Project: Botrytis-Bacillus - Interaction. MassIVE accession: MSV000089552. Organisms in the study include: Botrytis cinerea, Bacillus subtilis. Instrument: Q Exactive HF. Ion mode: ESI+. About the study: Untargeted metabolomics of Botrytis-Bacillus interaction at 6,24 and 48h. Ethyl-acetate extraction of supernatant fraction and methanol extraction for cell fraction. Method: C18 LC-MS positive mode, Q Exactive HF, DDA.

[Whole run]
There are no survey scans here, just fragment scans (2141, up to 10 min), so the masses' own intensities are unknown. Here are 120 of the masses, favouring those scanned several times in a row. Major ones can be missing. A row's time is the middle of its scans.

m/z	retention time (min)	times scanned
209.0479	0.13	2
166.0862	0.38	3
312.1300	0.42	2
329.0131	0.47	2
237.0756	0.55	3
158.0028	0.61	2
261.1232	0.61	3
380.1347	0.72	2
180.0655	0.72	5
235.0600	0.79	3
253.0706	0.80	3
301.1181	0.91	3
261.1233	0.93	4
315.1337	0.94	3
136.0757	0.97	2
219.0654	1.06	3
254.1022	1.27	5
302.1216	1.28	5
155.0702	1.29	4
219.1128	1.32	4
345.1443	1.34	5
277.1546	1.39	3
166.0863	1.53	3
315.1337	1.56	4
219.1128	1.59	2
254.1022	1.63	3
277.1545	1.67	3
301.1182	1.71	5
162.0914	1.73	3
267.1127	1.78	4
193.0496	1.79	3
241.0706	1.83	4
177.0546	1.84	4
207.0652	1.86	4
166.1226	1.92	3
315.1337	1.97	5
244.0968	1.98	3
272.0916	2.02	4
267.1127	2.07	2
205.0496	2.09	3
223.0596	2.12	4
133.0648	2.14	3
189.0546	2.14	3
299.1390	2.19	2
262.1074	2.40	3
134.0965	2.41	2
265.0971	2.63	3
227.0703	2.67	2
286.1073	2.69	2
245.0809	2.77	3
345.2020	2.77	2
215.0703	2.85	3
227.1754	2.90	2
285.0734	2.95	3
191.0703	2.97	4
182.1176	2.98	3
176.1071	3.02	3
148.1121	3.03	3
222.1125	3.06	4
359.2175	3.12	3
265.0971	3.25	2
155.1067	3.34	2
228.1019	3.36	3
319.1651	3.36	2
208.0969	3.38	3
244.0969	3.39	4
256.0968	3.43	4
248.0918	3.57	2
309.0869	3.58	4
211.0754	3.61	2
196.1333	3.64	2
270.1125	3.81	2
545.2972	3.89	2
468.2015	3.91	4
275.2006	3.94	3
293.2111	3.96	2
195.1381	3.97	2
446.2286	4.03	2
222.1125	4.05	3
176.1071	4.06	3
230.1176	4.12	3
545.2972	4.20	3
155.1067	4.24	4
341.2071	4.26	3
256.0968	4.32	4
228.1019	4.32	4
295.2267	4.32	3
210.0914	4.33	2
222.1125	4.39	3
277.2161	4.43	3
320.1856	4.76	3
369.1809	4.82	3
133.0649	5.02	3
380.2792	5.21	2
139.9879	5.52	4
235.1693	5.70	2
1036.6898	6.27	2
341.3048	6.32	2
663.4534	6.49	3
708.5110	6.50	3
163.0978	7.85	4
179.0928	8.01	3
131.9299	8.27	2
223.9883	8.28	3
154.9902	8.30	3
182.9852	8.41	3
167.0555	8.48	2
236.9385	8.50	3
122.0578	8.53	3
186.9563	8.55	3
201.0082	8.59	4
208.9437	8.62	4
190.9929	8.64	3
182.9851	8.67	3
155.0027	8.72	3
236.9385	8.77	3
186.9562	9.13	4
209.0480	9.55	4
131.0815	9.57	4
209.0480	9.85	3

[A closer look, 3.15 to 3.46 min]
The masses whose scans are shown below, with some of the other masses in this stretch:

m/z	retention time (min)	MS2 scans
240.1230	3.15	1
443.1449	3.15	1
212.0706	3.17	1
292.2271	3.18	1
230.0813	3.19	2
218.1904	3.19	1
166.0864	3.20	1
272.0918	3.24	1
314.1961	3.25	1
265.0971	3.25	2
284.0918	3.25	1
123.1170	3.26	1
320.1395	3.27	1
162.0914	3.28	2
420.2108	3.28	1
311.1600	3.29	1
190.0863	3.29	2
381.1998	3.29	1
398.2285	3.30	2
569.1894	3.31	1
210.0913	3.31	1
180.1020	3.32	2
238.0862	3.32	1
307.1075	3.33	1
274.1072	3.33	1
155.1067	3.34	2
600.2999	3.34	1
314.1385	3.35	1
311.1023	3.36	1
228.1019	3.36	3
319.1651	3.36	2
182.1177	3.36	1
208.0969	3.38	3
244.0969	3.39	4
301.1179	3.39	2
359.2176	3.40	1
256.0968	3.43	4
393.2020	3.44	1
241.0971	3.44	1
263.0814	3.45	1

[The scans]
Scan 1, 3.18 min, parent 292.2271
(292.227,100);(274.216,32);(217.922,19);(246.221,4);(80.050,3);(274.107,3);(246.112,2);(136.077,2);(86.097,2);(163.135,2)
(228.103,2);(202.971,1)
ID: Likely formula C18H29NO2 ([M+H]+, ion C18H30NO2+).
Peaks: 292.227 C18H30NO2+ precursor; 274.216 C18H28NO+; 246.221 C17H28N+; 136.077 C8H10NO+; 86.097 C5H12N+; 80.050 C5H6N+
Chance of each structure: CC12CCC3C(CCC4NC(=O)CCC43C)C1CCC2O as [M+H]+ (10%); CC12CCC3C(CCC45CC34CCC5=O)C1CCC2O as [M+NH4]+ (5%); CC12CCC3C(CCC4C(=O)NCCC43C)C1CCC2O as [M+H]+ (4%); 12-(3-hydroxy-6-methyl-2-pyridinyl)dodecan-2-one, CC(=O)CCCCCCCCCCc1nc(C)ccc1O as [M+H]+ (3%); not listed (78%)

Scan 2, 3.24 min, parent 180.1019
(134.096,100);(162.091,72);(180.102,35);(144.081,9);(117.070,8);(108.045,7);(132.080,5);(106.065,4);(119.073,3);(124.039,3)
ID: Composition C10H14NO2+; not identified further.
Peaks: 180.102 C10H14NO2+ precursor; 162.091 C10H12NO+; 144.081 C10H10N+; 134.096 C9H12N+; 132.080 C9H10N+; 117.070 C9H9+; 108.045 C6H6NO+

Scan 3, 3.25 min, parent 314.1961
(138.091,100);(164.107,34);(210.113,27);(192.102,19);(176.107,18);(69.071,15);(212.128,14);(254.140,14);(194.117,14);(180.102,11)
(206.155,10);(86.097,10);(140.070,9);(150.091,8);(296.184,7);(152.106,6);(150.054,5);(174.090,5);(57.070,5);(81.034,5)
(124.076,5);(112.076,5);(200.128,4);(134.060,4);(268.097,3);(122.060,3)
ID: Likely formula C16H27NO5 ([M+H]+, ion C16H28NO5+).
Peaks: 254.140 C13H20NO4+; 212.128 C11H18NO3+; 210.113 C11H16NO3+; 206.155 C13H20NO+; 200.128 C10H18NO3+; 194.117 C11H16NO2+; 180.102 C10H14NO2+; 164.107 C10H14NO+; 150.091 C9H12NO+; 150.054 C8H8NO2+; 140.070 C7H10NO2+; 138.091 C8H12NO+; 134.060 C8H8NO+; 124.076 C7H10NO+; 112.076 C6H10NO+; 86.097 C5H12N+; 81.034 C5H5O+; 69.071 C5H9+; 57.070 C4H9+

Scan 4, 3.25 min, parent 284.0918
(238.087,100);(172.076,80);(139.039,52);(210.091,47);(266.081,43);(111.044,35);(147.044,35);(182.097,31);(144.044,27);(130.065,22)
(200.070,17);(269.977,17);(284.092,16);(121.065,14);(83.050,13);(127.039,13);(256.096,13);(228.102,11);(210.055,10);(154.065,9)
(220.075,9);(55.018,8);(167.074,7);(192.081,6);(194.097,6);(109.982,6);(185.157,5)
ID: Likely formula C16H13NO4 ([M+H]+, ion C16H14NO4+). Class: Indoles and derivatives.
Peaks: 284.092 C16H14NO4+ precursor; 266.081 C16H12NO3+; 238.087 C15H12NO2+; 228.102 C14H14NO2+; 210.091 C14H12NO+; 210.055 C13H8NO2+; 200.070 C12H10NO2+; 194.097 C14H12N+; 192.081 C14H10N+; 182.097 C13H12N+; 172.076 C11H10NO+; 154.065 C11H8N+; 147.044 C9H7O2+; 144.044 C9H6NO+; 139.039 C7H7O3+; 130.065 C9H8N+; 127.039 C6H7O3+; 121.065 C8H9O+; 111.044 C6H7O2+; 83.050 C5H7O+; 55.018 C3H3O+

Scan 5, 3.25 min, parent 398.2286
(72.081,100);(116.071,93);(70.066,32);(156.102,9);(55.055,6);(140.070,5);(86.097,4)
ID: Likely formula C19H31N3O6 ([M+H]+, ion C19H32N3O6+). Class: Carboxylic acids and derivatives.
Peaks: 156.102 C8H14NO2+; 140.070 C7H10NO2+; 116.071 C5H10NO2+; 72.081 C4H10N+; 70.066 C4H8N+; 55.055 C4H7+

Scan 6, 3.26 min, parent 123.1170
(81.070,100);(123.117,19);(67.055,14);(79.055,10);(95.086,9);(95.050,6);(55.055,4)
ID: Composition C9H15+; not identified further.
Peaks: 123.117 C9H15+ precursor; 95.086 C7H11+; 81.070 C6H9+; 79.055 C6H7+; 67.055 C5H7+

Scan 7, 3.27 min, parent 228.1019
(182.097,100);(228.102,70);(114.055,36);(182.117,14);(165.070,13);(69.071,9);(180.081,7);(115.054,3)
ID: Composition C14H14NO2+; not identified further.
Peaks: 228.102 C14H14NO2+ precursor; 182.097 C13H12N+; 180.081 C13H10N+; 165.070 C13H9+; 114.055 C5H8NO2+; 69.071 C5H9+

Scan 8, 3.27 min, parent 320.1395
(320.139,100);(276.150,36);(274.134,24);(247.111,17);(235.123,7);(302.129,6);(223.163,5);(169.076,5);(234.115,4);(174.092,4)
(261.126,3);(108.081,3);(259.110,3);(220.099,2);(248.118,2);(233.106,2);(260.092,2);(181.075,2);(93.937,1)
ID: Likely formula C19H17N3O2 ([M+H]+, ion C19H18N3O2+).
Peaks: 320.139 C19H18N3O2+ precursor; 302.129 C19H16N3O+; 276.150 C18H18N3+; 274.134 C18H16N3+; 248.118 C16H14N3+; 247.111 C16H13N3+•; 235.123 C16H15N2+; 234.115 C16H14N2+•; 174.092 C11H12NO+; 169.076 C11H9N2+; 108.081 C7H10N+

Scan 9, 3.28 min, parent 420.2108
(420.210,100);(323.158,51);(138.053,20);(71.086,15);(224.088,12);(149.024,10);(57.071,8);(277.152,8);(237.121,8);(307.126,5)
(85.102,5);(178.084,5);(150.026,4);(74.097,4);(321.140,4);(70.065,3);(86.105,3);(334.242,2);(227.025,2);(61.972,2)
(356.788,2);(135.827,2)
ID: Elutes with scan 5, and together they fit one molecule, C19H31N3O6, as [M+H]+ there and [M+Na]+ here. That would make the ion C19H31N3NaO6+.
Peaks: 420.210 C19H31N3NaO6+ precursor; 323.158 C14H24N2NaO5+; 307.126 C13H20N2NaO5+; 277.152 C13H22N2NaO3+; 237.121 C10H18N2NaO3+; 224.088 C6H14N3O6+; 149.024 C8H5O3+; 138.053 C5H9NNaO2+; 85.102 C6H13+; 74.097 C4H12N+; 71.086 C5H11+; 70.065 C4H8N+; 57.071 C4H9+

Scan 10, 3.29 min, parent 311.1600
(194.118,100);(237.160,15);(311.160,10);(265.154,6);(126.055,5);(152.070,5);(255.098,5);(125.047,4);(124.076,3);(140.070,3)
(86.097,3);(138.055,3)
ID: Likely formula C15H22N2O5 ([M+H]+, ion C15H23N2O5+). Class: Carboxylic acids and derivatives.
Peaks: 311.160 C15H23N2O5+ precursor; 265.154 C14H21N2O3+; 255.098 C11H15N2O5+; 237.160 C13H21N2O2+; 194.118 C11H16NO2+; 152.070 C8H10NO2+; 126.055 C6H8NO2+

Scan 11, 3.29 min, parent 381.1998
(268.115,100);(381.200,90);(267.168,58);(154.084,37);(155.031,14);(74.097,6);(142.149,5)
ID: Likely formula C17H30N2O6 ([M+Na]+, ion C17H30N2NaO6+). Class: Carboxylic acids and derivatives.
Peaks: 381.200 C17H30N2NaO6+ precursor; 268.115 C11H19NNaO5+; 267.168 C12H24N2NaO3+; 155.031 C5H8NaO4+; 154.084 C6H13NNaO2+; 74.097 C4H12N+
Chance of each structure for C17H30N2O6 [M+Na]+: CC(C)CC(NC(=O)C(CC(C)C)NC(=O)CCCC(=O)O)C(=O)O (in silico) (14%); CCC(C)C(NC(=O)C(CC(C)C)NC(=O)CCCC(=O)O)C(=O)O (in silico) (3%); not listed (83%)

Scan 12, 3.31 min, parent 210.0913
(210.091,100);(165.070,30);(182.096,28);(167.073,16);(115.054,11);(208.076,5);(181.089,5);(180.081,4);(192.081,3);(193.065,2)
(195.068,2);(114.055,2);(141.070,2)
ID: Composition C14H12NO+; not identified further.
Peaks: 210.091 C14H12NO+ precursor; 193.065 C14H9O+; 192.081 C14H10N+; 182.096 C13H12N+; 181.089 C13H11N+•; 180.081 C13H10N+; 167.073 C12H9N+•; 165.070 C13H9+; 141.070 C11H9+; 115.054 C9H7+

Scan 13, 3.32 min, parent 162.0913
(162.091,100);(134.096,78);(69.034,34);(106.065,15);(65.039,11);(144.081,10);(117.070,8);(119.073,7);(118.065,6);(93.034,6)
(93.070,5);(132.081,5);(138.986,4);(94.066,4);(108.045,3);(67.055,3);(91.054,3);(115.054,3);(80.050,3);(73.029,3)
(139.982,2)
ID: Composition C10H12NO+; not identified further.
Peaks: 162.091 C10H12NO+ precursor; 144.081 C10H10N+; 134.096 C9H12N+; 132.081 C9H10N+; 118.065 C8H8N+; 117.070 C9H9+; 108.045 C6H6NO+; 106.065 C7H8N+; 94.066 C6H8N+; 93.070 C7H9+; 93.034 C6H5O+; 69.034 C4H5O+; 67.055 C5H7+; 65.039 C5H5+

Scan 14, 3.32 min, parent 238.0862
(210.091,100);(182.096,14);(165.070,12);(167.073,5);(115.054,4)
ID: Composition C15H12NO2+; not identified further.
Peaks: 210.091 C14H12NO+; 182.096 C13H12N+; 165.070 C13H9+

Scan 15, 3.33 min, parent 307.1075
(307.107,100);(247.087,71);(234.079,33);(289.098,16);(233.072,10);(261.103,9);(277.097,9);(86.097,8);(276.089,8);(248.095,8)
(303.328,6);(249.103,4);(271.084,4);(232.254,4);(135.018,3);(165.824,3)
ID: Likely formula C18H14N2O3 ([M+H]+, ion C18H15N2O3+).
Peaks: 307.107 C18H15N2O3+ precursor; 289.098 C18H13N2O2+; 277.097 C17H13N2O2+; 276.089 C17H12N2O2+•; 261.103 C17H13N2O+; 249.103 C16H13N2O+; 248.095 C16H12N2O+•; 247.087 C16H11N2O+; 234.079 C15H10N2O+•; 233.072 C15H9N2O+

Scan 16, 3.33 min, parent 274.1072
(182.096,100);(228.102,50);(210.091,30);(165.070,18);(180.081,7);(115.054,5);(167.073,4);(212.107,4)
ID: Likely formula C15H15NO4 ([M+H]+, ion C15H16NO4+).
Peaks: 228.102 C14H14NO2+; 210.091 C14H12NO+; 182.096 C13H12N+; 180.081 C13H10N+; 165.070 C13H9+; 115.054 C9H7+

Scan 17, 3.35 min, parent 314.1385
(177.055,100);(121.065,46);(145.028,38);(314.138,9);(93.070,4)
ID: Level 2: feruloyltyramine | C18H19NO4 | [M+H]+ | COc1cc(C=CC(=O)NCCc2ccc(O)cc2)ccc1O. (Benzenoids > Phenols).
Peaks: 314.138 C18H20NO4+ precursor; 177.055 C10H9O3+ feruloyl acylium; 145.028 C9H5O2+; 121.065 C8H9O+ from *CCc1ccc(O)cc1; 93.070 C7H9+

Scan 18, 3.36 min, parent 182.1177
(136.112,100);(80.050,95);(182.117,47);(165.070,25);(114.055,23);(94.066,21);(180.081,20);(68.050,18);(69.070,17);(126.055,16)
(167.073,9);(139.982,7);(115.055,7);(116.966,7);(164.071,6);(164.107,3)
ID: Composition C10H16NO2+; not identified further. Class: Carboxylic acids and derivatives.
Peaks: 182.117 C10H16NO2+ precursor; 136.112 C9H14N+; 126.055 C6H8NO2+; 115.055 C9H7+; 114.055 C5H8NO2+; 94.066 C6H8N+; 80.050 C5H6N+; 69.070 C5H9+; 68.050 C4H6N+

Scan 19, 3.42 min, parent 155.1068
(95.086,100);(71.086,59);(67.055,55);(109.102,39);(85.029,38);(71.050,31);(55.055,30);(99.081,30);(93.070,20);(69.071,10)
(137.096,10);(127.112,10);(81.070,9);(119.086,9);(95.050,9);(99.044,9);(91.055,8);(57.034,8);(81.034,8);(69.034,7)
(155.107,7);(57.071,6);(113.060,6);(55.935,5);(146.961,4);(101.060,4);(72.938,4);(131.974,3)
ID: Composition C9H15O2+; not identified further.
Peaks: 155.107 C9H15O2+ precursor; 137.096 C9H13O+; 127.112 C8H15O+; 119.086 C9H11+; 113.060 C6H9O2+; 109.102 C8H13+; 99.081 C6H11O+; 99.044 C5H7O2+; 95.086 C7H11+; 95.050 C6H7O+; 93.070 C7H9+; 91.055 C7H7+; 85.029 C4H5O2+; 81.070 C6H9+; 81.034 C5H5O+; 71.086 C5H11+; 71.050 C4H7O+; 69.071 C5H9+; 69.034 C4H5O+; 67.055 C5H7+; 57.071 C4H9+; 57.034 C3H5O+; 55.055 C4H7+
Chance of each structure: 5-pentyl-3H-furan-2-one, CCCCCC1=CCC(=O)O1 as [M+H]+ (10%); 4-oxononanoic acid, CCCCCC(=O)CCC(=O)O as [M+H-H2O]+ (6%); not listed (84%)

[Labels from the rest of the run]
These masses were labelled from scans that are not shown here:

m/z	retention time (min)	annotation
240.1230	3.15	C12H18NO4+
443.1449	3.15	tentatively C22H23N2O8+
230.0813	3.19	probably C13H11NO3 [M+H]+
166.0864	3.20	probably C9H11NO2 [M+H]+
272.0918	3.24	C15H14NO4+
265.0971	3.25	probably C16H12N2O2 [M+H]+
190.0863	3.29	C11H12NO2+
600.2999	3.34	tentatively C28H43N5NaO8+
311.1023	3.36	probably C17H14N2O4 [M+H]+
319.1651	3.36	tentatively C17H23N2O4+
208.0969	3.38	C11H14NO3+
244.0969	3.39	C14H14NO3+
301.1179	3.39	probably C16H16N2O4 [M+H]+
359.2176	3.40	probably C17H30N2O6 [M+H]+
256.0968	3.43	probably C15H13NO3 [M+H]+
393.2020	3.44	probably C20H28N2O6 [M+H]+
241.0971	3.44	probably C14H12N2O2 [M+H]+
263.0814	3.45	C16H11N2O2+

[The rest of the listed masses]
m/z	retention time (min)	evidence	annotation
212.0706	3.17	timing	probably [M+H-H2O]+ of the molecule that gives 230.0813 (C13H11NO3)
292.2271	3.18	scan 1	probably C18H29NO2 [M+H]+
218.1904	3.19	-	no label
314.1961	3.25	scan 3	probably C16H27NO5 [M+H]+
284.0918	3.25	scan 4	probably C16H13NO4 [M+H]+
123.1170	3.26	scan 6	C9H15+
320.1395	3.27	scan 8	probably C19H17N3O2 [M+H]+
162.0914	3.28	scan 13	C10H12NO+
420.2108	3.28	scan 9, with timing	probably [M+Na]+ of the molecule that gives 398.2285 (C19H31N3O6)
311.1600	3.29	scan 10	probably C15H22N2O5 [M+H]+
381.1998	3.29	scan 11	probably C17H30N2O6 [M+Na]+
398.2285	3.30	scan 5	probably C19H31N3O6 [M+H]+
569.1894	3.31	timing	probably [2M+Na]+ of the molecule that gives 274.1072 (C15H15NO4)
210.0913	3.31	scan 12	C14H12NO+
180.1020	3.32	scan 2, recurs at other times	C10H14NO2+ (perhaps background, or a peak's tail)
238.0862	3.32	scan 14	C15H12NO2+
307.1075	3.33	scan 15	probably C18H14N2O3 [M+H]+
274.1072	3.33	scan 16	probably C15H15NO4 [M+H]+
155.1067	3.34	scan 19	C9H15O2+
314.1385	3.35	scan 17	putatively feruloyltyramine, C18H19NO4 [M+H]+
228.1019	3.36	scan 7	C14H14NO2+
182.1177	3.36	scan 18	C10H16NO2+

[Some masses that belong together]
- At 3.19 min, 2 masses probably come from one molecule, C13H11NO3: 230.0813 [M+H]+ and 212.0706 [M+H-H2O]+.
- At 3.30 min, 2 masses probably come from one molecule, C19H31N3O6: 398.2285 [M+H]+ and 420.2108 [M+Na]+.
- At 3.33 min, 2 masses probably come from one molecule, C15H15NO4: 274.1072 [M+H]+ and 569.1894 [2M+Na]+.